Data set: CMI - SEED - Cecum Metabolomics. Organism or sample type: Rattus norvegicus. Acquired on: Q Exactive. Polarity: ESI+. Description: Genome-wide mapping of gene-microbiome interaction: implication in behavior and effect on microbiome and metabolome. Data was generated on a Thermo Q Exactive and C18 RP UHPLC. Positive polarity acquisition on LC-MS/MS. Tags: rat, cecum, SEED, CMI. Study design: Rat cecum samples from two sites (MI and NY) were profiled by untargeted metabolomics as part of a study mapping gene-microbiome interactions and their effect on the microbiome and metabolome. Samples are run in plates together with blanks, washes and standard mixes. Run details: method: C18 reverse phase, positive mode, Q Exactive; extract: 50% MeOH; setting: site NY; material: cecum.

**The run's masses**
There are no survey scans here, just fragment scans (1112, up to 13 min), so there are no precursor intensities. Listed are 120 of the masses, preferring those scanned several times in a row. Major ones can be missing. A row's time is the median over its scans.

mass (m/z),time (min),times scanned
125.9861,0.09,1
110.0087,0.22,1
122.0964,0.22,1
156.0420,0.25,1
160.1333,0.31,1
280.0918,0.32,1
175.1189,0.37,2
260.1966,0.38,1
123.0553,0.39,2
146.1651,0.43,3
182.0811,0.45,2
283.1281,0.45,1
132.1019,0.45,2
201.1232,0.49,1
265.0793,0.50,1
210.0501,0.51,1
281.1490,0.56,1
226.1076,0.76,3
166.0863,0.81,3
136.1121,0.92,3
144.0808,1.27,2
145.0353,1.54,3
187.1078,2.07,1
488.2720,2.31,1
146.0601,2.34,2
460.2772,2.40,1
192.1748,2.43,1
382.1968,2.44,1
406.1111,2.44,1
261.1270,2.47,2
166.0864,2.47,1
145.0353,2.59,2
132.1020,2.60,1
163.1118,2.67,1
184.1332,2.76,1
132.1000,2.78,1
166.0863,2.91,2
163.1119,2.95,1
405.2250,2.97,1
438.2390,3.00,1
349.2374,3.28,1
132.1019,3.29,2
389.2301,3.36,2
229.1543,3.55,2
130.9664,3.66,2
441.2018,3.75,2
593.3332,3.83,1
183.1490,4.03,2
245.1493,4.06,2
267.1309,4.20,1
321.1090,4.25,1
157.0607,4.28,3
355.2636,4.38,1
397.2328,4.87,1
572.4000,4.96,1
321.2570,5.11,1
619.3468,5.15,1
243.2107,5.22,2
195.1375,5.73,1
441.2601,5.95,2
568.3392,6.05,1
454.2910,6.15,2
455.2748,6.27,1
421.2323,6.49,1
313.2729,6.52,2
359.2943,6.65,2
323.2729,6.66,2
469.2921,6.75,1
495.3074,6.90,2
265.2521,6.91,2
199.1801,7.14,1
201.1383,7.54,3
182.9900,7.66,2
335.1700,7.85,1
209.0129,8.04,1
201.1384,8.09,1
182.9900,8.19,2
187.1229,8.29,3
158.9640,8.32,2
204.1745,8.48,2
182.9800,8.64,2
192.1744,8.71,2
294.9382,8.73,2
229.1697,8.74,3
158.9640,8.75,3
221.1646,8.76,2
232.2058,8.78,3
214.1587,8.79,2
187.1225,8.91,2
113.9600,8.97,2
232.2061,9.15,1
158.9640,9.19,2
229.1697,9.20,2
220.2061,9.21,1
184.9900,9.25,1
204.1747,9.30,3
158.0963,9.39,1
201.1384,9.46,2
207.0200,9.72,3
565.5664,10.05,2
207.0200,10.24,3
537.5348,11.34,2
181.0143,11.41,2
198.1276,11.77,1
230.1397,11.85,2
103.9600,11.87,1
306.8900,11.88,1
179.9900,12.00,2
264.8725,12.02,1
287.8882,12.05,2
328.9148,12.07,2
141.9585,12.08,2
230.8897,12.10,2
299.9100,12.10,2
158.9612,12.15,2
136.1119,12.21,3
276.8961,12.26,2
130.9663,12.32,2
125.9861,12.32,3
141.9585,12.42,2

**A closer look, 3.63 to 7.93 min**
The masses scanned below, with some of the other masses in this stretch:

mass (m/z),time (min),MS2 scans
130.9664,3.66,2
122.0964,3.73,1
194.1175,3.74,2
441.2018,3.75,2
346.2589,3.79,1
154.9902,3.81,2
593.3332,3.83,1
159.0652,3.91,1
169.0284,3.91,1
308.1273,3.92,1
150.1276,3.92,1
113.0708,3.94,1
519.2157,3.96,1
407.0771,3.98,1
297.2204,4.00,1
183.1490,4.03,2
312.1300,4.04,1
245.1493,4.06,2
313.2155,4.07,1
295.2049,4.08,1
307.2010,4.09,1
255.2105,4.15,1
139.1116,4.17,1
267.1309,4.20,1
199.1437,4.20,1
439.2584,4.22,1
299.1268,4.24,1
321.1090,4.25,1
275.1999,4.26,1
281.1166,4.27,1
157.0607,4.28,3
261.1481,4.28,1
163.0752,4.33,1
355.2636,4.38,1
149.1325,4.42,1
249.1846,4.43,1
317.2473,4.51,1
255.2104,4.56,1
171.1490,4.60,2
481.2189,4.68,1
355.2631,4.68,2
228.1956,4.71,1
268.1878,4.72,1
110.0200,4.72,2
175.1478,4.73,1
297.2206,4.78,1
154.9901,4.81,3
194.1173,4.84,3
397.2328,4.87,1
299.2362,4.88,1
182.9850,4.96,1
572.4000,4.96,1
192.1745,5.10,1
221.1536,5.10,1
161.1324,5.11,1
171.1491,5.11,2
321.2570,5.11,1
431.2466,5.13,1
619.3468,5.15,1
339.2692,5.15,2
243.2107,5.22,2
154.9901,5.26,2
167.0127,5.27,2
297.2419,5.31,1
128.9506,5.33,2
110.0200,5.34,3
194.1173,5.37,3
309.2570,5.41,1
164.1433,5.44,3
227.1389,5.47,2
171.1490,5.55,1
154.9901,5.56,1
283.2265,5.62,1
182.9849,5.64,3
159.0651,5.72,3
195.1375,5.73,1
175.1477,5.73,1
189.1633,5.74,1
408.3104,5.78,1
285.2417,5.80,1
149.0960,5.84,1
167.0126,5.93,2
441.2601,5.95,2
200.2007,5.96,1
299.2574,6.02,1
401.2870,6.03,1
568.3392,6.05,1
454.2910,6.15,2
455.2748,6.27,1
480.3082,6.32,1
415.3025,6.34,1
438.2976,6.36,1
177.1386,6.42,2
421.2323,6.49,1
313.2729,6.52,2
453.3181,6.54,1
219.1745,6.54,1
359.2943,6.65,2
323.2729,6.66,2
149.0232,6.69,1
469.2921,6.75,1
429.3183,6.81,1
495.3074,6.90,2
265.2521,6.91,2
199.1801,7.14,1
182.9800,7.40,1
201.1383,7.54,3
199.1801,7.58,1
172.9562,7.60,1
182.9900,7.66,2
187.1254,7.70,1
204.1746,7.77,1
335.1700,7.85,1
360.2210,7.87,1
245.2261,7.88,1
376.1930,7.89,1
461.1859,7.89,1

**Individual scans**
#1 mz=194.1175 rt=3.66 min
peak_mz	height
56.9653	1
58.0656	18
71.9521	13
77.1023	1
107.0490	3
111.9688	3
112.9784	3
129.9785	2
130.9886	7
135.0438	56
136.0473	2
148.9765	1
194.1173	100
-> C11H16NO2+; most likely C11H16NO2 as [M]+. No structure assigned. (p = 0.81).
Annotated peaks:
  58.0656 C3H8N+
  107.0490 C7H7O+ loss of C4H9NO
  135.0438 C8H7O2+ loss of C3H9N
  194.1173 precursor
Chance of each structure for C11H16NO2 [M]+:
  (4-carboxyphenyl)methyl-trimethylazanium, C[N+](C)(C)Cc1ccc(C(=O)O)cc1, p=0.48
  (3-carboxyphenyl)methyl-trimethylazanium, C[N+](C)(C)Cc1cccc(C(=O)O)c1, p=0.03
  other, p=0.49

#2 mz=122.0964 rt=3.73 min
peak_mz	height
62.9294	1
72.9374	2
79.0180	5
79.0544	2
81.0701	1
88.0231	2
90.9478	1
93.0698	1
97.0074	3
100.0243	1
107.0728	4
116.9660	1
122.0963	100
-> Composition C8H12N+; not identified further.

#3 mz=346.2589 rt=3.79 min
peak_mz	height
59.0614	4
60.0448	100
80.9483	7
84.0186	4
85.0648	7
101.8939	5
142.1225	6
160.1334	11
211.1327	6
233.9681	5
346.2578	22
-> Tentative composition C18H36NO5+. A better scan would help confirm this. (p = 0.70).
Annotated peaks:
  60.0448 C2H6NO+
  85.0648 C5H9O+
  142.1225 C8H16NO+
  160.1334 C8H18NO2+
  346.2578 precursor

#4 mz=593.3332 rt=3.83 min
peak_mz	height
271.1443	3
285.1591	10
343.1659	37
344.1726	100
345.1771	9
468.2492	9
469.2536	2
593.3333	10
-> C33H45N4O6+; most likely C33H44N4O6 as [M+H]+. No structure assigned. (p = 0.74). Class: Tetrapyrroles and derivatives.
Annotated peaks:
  285.1591 C17H21N2O2+
  343.1659 C19H23N2O4+
  344.1726 C19H24N2O4+•
  468.2492 C26H34N3O5+
  593.3333 precursor
Chance of each structure for C33H44N4O6 [M+H]+:
  CCC1=C(C)C(Cc2[nH]c(C=C3N=C(CC4NC(=O)C(C)C4CC)C(C)=C3CCC(=O)O)c(CCC(=O)O)c2C)NC1=O (in silico), p=0.16
  other, p=0.84

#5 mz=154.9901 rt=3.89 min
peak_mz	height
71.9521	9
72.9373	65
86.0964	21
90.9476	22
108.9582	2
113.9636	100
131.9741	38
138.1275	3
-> Likely inorganic or metal-containing ion. (p = 0.80)

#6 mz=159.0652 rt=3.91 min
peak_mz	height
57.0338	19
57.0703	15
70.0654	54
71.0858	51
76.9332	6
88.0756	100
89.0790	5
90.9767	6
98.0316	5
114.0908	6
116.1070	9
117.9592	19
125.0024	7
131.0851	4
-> Likely inorganic or metal-containing ion. A better scan would help confirm this. (p = 0.78)

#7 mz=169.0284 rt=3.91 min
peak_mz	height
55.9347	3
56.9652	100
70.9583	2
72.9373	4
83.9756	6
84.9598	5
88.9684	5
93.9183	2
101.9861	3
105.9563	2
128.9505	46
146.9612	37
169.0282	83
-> Likely inorganic or metal-containing ion. (p = 0.80)

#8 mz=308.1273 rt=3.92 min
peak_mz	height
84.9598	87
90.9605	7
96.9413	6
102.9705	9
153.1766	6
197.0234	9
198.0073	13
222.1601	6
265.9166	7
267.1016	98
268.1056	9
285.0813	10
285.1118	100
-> Tentative composition C19H18NO3+. Another ion of the same compound would help confirm this. Much of the strong signal is not assigned to this ion.

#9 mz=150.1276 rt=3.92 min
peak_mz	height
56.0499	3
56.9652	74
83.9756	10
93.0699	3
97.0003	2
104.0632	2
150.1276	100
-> Tentative composition C10H16N+.

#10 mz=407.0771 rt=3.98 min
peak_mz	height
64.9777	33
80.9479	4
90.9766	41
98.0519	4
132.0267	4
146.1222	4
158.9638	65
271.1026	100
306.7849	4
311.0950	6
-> Likely inorganic or metal-containing ion. (p = 0.80)

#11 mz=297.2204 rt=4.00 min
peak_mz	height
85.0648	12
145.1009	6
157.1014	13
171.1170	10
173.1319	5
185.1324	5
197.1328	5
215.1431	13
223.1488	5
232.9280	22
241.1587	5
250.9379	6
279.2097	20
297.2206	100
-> Composition C21H29O+; not identified further. (p = 0.99). Class: Steroids and steroid derivatives.
Annotated peaks:
  85.0648 C5H9O+
  145.1009 C11H13+
  157.1014 C12H13+
  171.1170 C13H15+
  173.1319 C13H17+
  185.1324 C14H17+
  197.1328 C15H17+
  215.1431 C15H19O+ loss of C6H10
  223.1488 C17H19+ loss of C4H10O
  241.1587 C17H21O+ loss of C4H8
  279.2097 C21H27+ loss of H2O
  297.2206 precursor
Chance of each structure:
  CC(=O)C1CCC2C3=CC=C4C=CCCC4(C)C3CCC12C as [M+H]+, p=0.34
  7-Dehydropregnenolone, CC(=O)C1CCC2C3=CC=C4CC(O)CCC4(C)C3CCC12C as [M+H-H2O]+, p=0.18
  other, p=0.48

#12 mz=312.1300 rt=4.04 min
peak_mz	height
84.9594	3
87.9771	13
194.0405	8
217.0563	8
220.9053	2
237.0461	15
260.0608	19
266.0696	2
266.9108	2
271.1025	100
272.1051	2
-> No confident match or formula.

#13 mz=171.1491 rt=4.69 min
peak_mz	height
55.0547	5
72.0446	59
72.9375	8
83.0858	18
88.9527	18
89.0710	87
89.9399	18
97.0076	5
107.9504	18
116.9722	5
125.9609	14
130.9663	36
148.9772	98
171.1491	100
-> Tentative composition C9H19N2O+.

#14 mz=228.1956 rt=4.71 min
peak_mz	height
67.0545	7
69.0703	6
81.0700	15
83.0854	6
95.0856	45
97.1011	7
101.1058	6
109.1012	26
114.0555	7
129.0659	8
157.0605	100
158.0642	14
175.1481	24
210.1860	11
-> Composition C13H26NO2+; not identified further. (p = 1.00).
Annotated peaks:
  67.0545 C5H7+
  69.0703 C5H9+
  81.0700 C6H9+
  83.0854 C6H11+
  95.0856 C7H11+
  97.1011 C7H13+
  109.1012 C8H13+
  114.0555 C5H8NO2+
  175.1481 C13H19+ loss of 2 H2O + NH3
  210.1860 C13H24NO+ loss of H2O

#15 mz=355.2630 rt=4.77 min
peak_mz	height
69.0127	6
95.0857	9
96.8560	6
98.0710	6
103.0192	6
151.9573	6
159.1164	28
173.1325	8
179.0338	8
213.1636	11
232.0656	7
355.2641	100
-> C24H35O2+; most likely C24H34O2 as [M+H]+. No structure assigned. (p = 0.70).
Annotated peaks:
  95.0857 C7H11+
  159.1164 C12H15+
  173.1325 C13H17+
  213.1636 C16H21+
  355.2641 precursor
Chance of each structure:
  Anagestone acetate, CC(=O)OC1(C(C)=O)CCC2C3CC(C)C4=CCCCC4(C)C3CCC21C as [M+H-H2O]+, p=0.17
  CC(=O)C12CCCCC1CC1C3CCC4=CC(=O)CCC4C3CCC12C as [M+H]+, p=0.05
  C=C1CCCOC12CCC1C3CCC4=CC(=O)CCC4C3CCC12CC as [M+H]+, p=0.05
  other, p=0.73

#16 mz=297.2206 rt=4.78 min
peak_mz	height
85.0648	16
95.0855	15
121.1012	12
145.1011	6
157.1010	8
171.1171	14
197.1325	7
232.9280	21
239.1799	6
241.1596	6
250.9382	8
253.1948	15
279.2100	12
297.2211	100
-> Tentative composition C21H29O+. (p = 0.65).
Annotated peaks:
  85.0648 C5H9O+
  95.0855 C7H11+
  121.1012 C9H13+
  145.1011 C11H13+
  157.1010 C12H13+
  171.1171 C13H15+
  197.1325 C15H17+
  239.1799 C18H23+ loss of C3H6O
  241.1596 C17H21O+ loss of C4H8
  253.1948 C19H25+ loss of C2H4O
  279.2100 C21H27+ loss of H2O
  297.2211 precursor
Chance of each structure for C21H30O2 [M+H-H2O]+:
  7-Dehydropregnenolone, CC(=O)C1CCC2C3=CC=C4CC(O)CCC4(C)C3CCC12C, p=0.10
  CC(=O)C1CCC2C3=CC=C4CCCCC4(C)C3C(O)CC12C, p=0.05
  other, p=0.85

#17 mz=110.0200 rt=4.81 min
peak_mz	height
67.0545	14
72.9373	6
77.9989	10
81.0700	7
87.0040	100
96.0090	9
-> Likely inorganic or metal-containing ion. A better scan would help confirm this. (p = 0.90)

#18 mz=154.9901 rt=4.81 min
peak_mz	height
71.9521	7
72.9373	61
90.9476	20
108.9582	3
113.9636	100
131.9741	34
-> Likely inorganic or metal-containing ion. (p = 0.80)

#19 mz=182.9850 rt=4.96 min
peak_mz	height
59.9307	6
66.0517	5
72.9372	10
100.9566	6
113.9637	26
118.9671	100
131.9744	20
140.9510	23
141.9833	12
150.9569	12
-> Likely inorganic or metal-containing ion. (p = 0.80)

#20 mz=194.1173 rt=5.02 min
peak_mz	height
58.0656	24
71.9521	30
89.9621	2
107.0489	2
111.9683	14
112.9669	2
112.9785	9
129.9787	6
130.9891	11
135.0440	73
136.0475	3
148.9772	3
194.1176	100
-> C11H16NO2+; most likely C11H16NO2 as [M]+. No structure assigned. (p = 0.81).
Annotated peaks:
  58.0656 C3H8N+
  135.0440 C8H7O2+ loss of C3H9N
  194.1176 precursor
Chance of each structure for C11H16NO2 [M]+:
  (4-carboxyphenyl)methyl-trimethylazanium, C[N+](C)(C)Cc1ccc(C(=O)O)cc1, p=0.48
  (3-carboxyphenyl)methyl-trimethylazanium, C[N+](C)(C)Cc1cccc(C(=O)O)c1, p=0.03
  other, p=0.49

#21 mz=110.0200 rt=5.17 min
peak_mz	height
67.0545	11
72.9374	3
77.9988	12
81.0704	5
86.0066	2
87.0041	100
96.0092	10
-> Likely inorganic or metal-containing ion. A better scan would help confirm this. (p = 0.90)

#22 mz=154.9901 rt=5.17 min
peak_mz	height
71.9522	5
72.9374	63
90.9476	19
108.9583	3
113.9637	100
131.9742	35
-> Likely inorganic or metal-containing ion. (p = 0.80)

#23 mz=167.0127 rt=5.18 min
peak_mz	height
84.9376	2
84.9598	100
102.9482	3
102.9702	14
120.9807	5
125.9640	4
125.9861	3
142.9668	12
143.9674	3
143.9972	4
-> Likely inorganic or metal-containing ion. (p = 0.80)

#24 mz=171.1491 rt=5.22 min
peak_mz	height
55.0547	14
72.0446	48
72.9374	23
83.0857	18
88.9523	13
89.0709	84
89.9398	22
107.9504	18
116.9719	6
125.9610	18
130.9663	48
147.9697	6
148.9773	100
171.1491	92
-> Tentative composition C9H19N2O+.

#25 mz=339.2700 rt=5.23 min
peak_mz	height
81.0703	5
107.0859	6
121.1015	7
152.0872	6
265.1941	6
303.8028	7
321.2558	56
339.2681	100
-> By mass alone: 121.1015 C9H13+, 107.0859 C8H11+, 81.0703 C6H9+.

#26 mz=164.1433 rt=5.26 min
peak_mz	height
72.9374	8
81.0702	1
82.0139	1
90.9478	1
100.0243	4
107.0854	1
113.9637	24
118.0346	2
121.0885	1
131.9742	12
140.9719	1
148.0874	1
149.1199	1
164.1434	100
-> Composition C11H18N+; not identified further. Another ion of the same compound would help confirm this.

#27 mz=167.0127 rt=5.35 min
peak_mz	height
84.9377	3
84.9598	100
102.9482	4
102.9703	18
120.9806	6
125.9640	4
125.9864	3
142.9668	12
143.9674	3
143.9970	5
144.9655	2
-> Likely inorganic or metal-containing ion. (p = 0.80)

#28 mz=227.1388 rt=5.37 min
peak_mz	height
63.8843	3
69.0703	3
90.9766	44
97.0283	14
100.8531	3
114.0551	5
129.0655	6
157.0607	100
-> [M+H]+ of C11H18N2O3, probably pentobarbital, CCCC(C)C1(CC)C(=O)NC(=O)NC1=O. (p = 0.75).
Annotated peaks:
  97.0283 C5H5O2+
  114.0551 C5H8NO2+
  129.0655 C5H9N2O2+ loss of C6H10O
  157.0607 C6H9N2O3+ (piece *C1(CC)C(=O)NC(=O)NC1=O)
Chance of each structure for C11H18N2O3 [M+H]+:
  pentobarbital, CCCC(C)C1(CC)C(=O)NC(=O)NC1=O, p=0.75
  5-ethyl-5-pentan-3-yl-1,3-diazinane-2,4,6-trione, CCC(CC)C1(CC)C(=O)NC(=O)NC1=O, p=0.05
  other, p=0.20

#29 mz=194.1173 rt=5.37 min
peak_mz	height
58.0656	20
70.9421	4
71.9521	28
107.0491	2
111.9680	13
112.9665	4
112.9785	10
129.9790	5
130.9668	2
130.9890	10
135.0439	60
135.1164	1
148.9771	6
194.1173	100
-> C11H16NO2+; most likely C11H16NO2 as [M]+. No structure assigned. (p = 0.81).
Annotated peaks:
  58.0656 C3H8N+
  135.0439 C8H7O2+ loss of C3H9N
  194.1173 precursor
Chance of each structure for C11H16NO2 [M]+:
  (4-carboxyphenyl)methyl-trimethylazanium, C[N+](C)(C)Cc1ccc(C(=O)O)cc1, p=0.48
  (3-carboxyphenyl)methyl-trimethylazanium, C[N+](C)(C)Cc1cccc(C(=O)O)c1, p=0.03
  other, p=0.49

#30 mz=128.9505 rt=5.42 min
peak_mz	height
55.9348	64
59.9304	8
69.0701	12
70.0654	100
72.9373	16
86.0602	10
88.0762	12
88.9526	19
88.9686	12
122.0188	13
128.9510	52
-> Reads as iron adduct ion (FeC2H3NO2+). A better scan would help confirm this. (p = 0.95)

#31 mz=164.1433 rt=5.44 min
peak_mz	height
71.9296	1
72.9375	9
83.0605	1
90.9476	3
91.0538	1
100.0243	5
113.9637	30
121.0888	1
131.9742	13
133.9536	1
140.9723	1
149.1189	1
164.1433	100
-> Likely inorganic or metal-containing ion. (p = 0.80)

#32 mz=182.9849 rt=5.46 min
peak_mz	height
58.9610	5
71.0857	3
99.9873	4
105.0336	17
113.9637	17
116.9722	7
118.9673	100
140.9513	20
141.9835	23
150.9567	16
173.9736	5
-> Likely inorganic or metal-containing ion. (p = 0.80)

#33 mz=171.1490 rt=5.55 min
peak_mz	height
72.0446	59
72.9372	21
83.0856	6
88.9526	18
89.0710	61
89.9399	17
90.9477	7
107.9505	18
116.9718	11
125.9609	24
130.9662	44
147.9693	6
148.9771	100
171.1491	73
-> Tentative composition C9H19N2O+. Much of the strong signal is not assigned to this ion.

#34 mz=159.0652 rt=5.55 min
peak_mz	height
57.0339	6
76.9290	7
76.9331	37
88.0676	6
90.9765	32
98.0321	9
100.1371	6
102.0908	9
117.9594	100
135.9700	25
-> Likely inorganic or metal-containing ion. (p = 0.80)

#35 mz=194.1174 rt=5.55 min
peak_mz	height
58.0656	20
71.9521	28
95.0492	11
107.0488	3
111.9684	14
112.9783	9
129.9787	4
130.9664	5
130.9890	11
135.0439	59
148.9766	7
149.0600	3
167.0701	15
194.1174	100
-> C11H16NO2+; most likely C11H16NO2 as [M]+. No structure assigned. (p = 0.79).
Annotated peaks:
  58.0656 C3H8N+
  95.0492 C6H7O+ loss of C5H9NO
  107.0488 C7H7O+ loss of C4H9NO
  135.0439 C8H7O2+ loss of C3H9N
  149.0600 C9H9O2+ loss of C2H7N
  194.1174 precursor
Chance of each structure for C11H16NO2 [M]+:
  (4-carboxyphenyl)methyl-trimethylazanium, C[N+](C)(C)Cc1ccc(C(=O)O)cc1, p=0.48
  (3-carboxyphenyl)methyl-trimethylazanium, C[N+](C)(C)Cc1cccc(C(=O)O)c1, p=0.03
  other, p=0.49

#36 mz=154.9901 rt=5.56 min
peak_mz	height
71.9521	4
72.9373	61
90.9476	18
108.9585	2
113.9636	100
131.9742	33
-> Likely inorganic or metal-containing ion. (p = 0.80)

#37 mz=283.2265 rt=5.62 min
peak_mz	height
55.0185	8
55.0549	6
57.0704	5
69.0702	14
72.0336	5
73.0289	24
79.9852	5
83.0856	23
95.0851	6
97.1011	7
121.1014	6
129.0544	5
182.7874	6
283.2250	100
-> A weak lead: MG 14:1, C17H32O4, [M+H-H2O]+. (p = 0.60).
Annotated peaks:
  55.0185 C3H3O+
  55.0549 C4H7+
  57.0704 C4H9+
  69.0702 C5H9+
  73.0289 C3H5O2+
  83.0856 C6H11+
  95.0851 C7H11+
  97.1011 C7H13+
  121.1014 C9H13+
  129.0544 C6H9O3+
  283.2250 precursor

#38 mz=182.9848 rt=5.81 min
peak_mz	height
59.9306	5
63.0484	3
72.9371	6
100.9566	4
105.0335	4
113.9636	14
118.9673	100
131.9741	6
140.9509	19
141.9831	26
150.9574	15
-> Likely inorganic or metal-containing ion. (p = 0.80)

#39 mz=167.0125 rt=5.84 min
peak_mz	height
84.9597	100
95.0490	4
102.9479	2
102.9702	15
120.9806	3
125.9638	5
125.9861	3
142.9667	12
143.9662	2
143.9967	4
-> Likely inorganic or metal-containing ion. (p = 0.80)

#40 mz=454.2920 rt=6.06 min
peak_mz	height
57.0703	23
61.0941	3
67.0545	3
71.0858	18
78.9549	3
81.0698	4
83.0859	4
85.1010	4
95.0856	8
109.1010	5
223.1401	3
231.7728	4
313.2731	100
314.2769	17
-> lysophosphatidylethanolamine; LPE 16:0; C21H44NO7P; [M+H]+.
Annotated peaks:
  57.0703 C4H9+
  71.0858 C5H11+
  83.0859 C6H11+
  95.0856 C7H11+
  109.1010 C8H13+
  313.2731 C19H37O3+

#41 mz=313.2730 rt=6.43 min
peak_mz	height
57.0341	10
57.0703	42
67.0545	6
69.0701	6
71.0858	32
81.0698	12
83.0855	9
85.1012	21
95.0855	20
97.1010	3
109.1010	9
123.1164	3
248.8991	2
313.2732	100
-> Composition C19H37O3+; not identified further. (p = 1.00). Class: Glycerolipids.
Annotated peaks:
  57.0341 C3H5O+
  57.0703 C4H9+
  67.0545 C5H7+
  69.0701 C5H9+
  71.0858 C5H11+
  81.0698 C6H9+
  83.0855 C6H11+
  85.1012 C6H13+
  95.0855 C7H11+
  97.1010 C7H13+
  109.1010 C8H13+
  123.1164 C9H15+
  313.2732 precursor

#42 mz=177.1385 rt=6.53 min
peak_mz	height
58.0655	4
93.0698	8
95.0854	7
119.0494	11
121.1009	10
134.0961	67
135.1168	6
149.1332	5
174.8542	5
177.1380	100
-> C11H17N2+; most likely C11H16N2 as [M+H]+. No structure assigned. (p = 0.84).
Annotated peaks:
  58.0655 C3H8N+
  93.0698 C7H9+ loss of C4H8N2
  95.0854 C7H11+ loss of C4H6N2
  121.1009 C9H13+ loss of C2H4N2
  134.0961 C9H12N+ loss of C2H5N
  135.1168 C10H15+ loss of CH2N2
  177.1380 precursor
Chance of each structure for C11H16N2 [M+H]+:
  1-(3-Methylphenyl)piperazine, Cc1cccc(N2CCNCC2)c1, p=0.09
  Ortho-Methylphenylpiperazine, Cc1ccccc1N1CCNCC1, p=0.04
  other, p=0.87

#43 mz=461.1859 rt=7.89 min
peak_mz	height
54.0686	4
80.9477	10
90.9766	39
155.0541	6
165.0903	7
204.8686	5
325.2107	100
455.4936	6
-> Unassigned.

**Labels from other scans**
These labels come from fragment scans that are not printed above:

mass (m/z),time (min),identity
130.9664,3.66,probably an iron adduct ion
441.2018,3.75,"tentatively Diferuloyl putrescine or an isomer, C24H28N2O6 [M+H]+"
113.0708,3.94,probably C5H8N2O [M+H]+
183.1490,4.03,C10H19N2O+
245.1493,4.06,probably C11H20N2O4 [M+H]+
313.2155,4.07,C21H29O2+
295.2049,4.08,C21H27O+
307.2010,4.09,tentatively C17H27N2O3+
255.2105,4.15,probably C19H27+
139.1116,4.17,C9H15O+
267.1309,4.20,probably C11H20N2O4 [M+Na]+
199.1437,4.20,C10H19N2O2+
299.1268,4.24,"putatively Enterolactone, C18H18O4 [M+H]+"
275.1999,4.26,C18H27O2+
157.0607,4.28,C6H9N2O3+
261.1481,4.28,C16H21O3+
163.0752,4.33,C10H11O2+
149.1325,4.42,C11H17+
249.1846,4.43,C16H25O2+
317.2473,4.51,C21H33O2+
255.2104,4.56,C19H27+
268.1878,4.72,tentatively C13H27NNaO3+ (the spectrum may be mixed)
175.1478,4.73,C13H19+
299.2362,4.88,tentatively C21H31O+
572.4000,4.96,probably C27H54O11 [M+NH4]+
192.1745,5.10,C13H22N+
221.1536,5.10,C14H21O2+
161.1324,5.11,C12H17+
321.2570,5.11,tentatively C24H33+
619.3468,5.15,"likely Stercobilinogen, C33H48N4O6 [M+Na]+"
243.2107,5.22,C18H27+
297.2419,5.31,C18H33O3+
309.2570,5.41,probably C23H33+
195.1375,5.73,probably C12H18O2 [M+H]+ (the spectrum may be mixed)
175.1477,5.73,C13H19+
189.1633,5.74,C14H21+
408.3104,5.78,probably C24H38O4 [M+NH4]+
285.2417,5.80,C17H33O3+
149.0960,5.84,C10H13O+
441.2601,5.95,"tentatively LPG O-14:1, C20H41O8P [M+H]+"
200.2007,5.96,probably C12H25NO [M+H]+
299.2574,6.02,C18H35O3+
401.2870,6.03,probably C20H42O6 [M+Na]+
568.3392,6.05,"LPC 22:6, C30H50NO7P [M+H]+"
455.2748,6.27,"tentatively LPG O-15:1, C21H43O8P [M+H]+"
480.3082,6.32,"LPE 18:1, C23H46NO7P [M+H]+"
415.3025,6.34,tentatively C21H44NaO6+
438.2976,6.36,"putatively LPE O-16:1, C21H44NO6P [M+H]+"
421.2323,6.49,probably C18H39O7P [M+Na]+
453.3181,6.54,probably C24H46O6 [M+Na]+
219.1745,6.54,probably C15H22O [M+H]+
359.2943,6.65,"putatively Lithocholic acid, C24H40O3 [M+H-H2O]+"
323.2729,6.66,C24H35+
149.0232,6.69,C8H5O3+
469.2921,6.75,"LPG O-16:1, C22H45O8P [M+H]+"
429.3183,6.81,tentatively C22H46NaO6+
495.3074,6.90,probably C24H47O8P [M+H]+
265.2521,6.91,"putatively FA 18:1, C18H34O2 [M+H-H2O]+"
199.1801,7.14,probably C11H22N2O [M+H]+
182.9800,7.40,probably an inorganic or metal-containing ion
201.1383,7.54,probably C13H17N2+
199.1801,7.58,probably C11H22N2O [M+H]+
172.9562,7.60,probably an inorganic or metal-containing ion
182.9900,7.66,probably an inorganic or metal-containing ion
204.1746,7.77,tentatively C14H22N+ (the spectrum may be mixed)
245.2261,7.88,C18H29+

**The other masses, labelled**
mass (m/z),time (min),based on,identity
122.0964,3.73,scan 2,probably C8H12N+
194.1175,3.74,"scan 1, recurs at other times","probably C11H16NO2 [M]+ (perhaps background, or a peak's tail)"
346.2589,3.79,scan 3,tentatively C18H36NO5+
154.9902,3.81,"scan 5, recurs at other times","probably an inorganic or metal-containing ion (perhaps background, or a peak's tail)"
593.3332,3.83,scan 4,probably C33H44N4O6 [M+H]+
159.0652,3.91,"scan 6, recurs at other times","probably an inorganic or metal-containing ion (perhaps background, or a peak's tail)"
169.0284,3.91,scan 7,probably an inorganic or metal-containing ion
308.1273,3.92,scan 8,tentatively C19H18NO3+ (the spectrum may be mixed)
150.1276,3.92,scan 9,tentatively C10H16N+
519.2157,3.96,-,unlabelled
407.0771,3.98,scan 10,probably an inorganic or metal-containing ion
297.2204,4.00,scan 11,C21H29O+
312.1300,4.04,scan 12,unlabelled
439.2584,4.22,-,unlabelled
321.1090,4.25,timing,probably [M+Na]+ of the molecule that gives 299.1268 (putatively Enterolactone)
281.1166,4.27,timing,probably [M+H-H2O]+ of the molecule that gives 299.1268 (putatively Enterolactone)
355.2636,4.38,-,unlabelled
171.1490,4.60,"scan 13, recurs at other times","tentatively C9H19N2O+ (perhaps background, or a peak's tail)"
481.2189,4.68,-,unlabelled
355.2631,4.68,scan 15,probably C24H34O2 [M+H]+
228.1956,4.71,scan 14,C13H26NO2+
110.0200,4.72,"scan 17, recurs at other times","probably an inorganic or metal-containing ion (perhaps background, or a peak's tail)"
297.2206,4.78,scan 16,tentatively C21H29O+
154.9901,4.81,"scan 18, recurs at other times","probably an inorganic or metal-containing ion (perhaps background, or a peak's tail)"
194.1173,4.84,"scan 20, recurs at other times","probably C11H16NO2 [M]+ (perhaps background, or a peak's tail)"
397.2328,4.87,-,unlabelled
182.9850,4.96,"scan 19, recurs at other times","probably an inorganic or metal-containing ion (perhaps background, or a peak's tail)"
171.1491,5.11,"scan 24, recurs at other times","tentatively C9H19N2O+ (perhaps background, or a peak's tail)"
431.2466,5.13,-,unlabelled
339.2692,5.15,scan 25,unlabelled
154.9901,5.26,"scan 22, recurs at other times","probably an inorganic or metal-containing ion (perhaps background, or a peak's tail)"
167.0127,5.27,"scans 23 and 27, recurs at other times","probably an inorganic or metal-containing ion (perhaps background, or a peak's tail)"
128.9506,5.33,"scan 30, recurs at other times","probably an iron adduct ion (perhaps background, or a peak's tail)"
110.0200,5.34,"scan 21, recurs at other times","probably an inorganic or metal-containing ion (perhaps background, or a peak's tail)"
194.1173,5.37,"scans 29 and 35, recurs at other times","probably C11H16NO2 [M]+ (perhaps background, or a peak's tail)"
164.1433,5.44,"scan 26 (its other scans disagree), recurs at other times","probably C11H18N+ (perhaps background, or a peak's tail)"
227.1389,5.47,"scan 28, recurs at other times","likely pentobarbital, C11H18N2O3 [M+H]+ (perhaps background, or a peak's tail)"
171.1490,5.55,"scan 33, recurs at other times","tentatively C9H19N2O+ (the spectrum may be mixed) (perhaps background, or a peak's tail)"
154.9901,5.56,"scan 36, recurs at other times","probably an inorganic or metal-containing ion (perhaps background, or a peak's tail)"
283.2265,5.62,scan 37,"tentatively MG 14:1, C17H32O4 [M+H-H2O]+"
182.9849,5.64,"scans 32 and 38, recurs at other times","probably an inorganic or metal-containing ion (perhaps background, or a peak's tail)"
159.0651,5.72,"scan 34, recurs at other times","probably an inorganic or metal-containing ion (perhaps background, or a peak's tail)"
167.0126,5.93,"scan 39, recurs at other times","probably an inorganic or metal-containing ion (perhaps background, or a peak's tail)"
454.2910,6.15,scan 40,"LPE 16:0, C21H44NO7P [M+H]+"
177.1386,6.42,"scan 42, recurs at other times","probably C11H16N2 [M+H]+ (perhaps background, or a peak's tail)"
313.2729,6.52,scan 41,C19H37O3+
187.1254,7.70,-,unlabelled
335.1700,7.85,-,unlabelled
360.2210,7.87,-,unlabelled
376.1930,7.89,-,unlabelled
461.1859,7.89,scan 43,unlabelled

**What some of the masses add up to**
- At 4.24 min, 3 masses probably come from one molecule, putatively Enterolactone (C18H18O4): 299.1268 [M+H]+, 321.1090 [M+Na]+ and 281.1166 [M+H-H2O]+.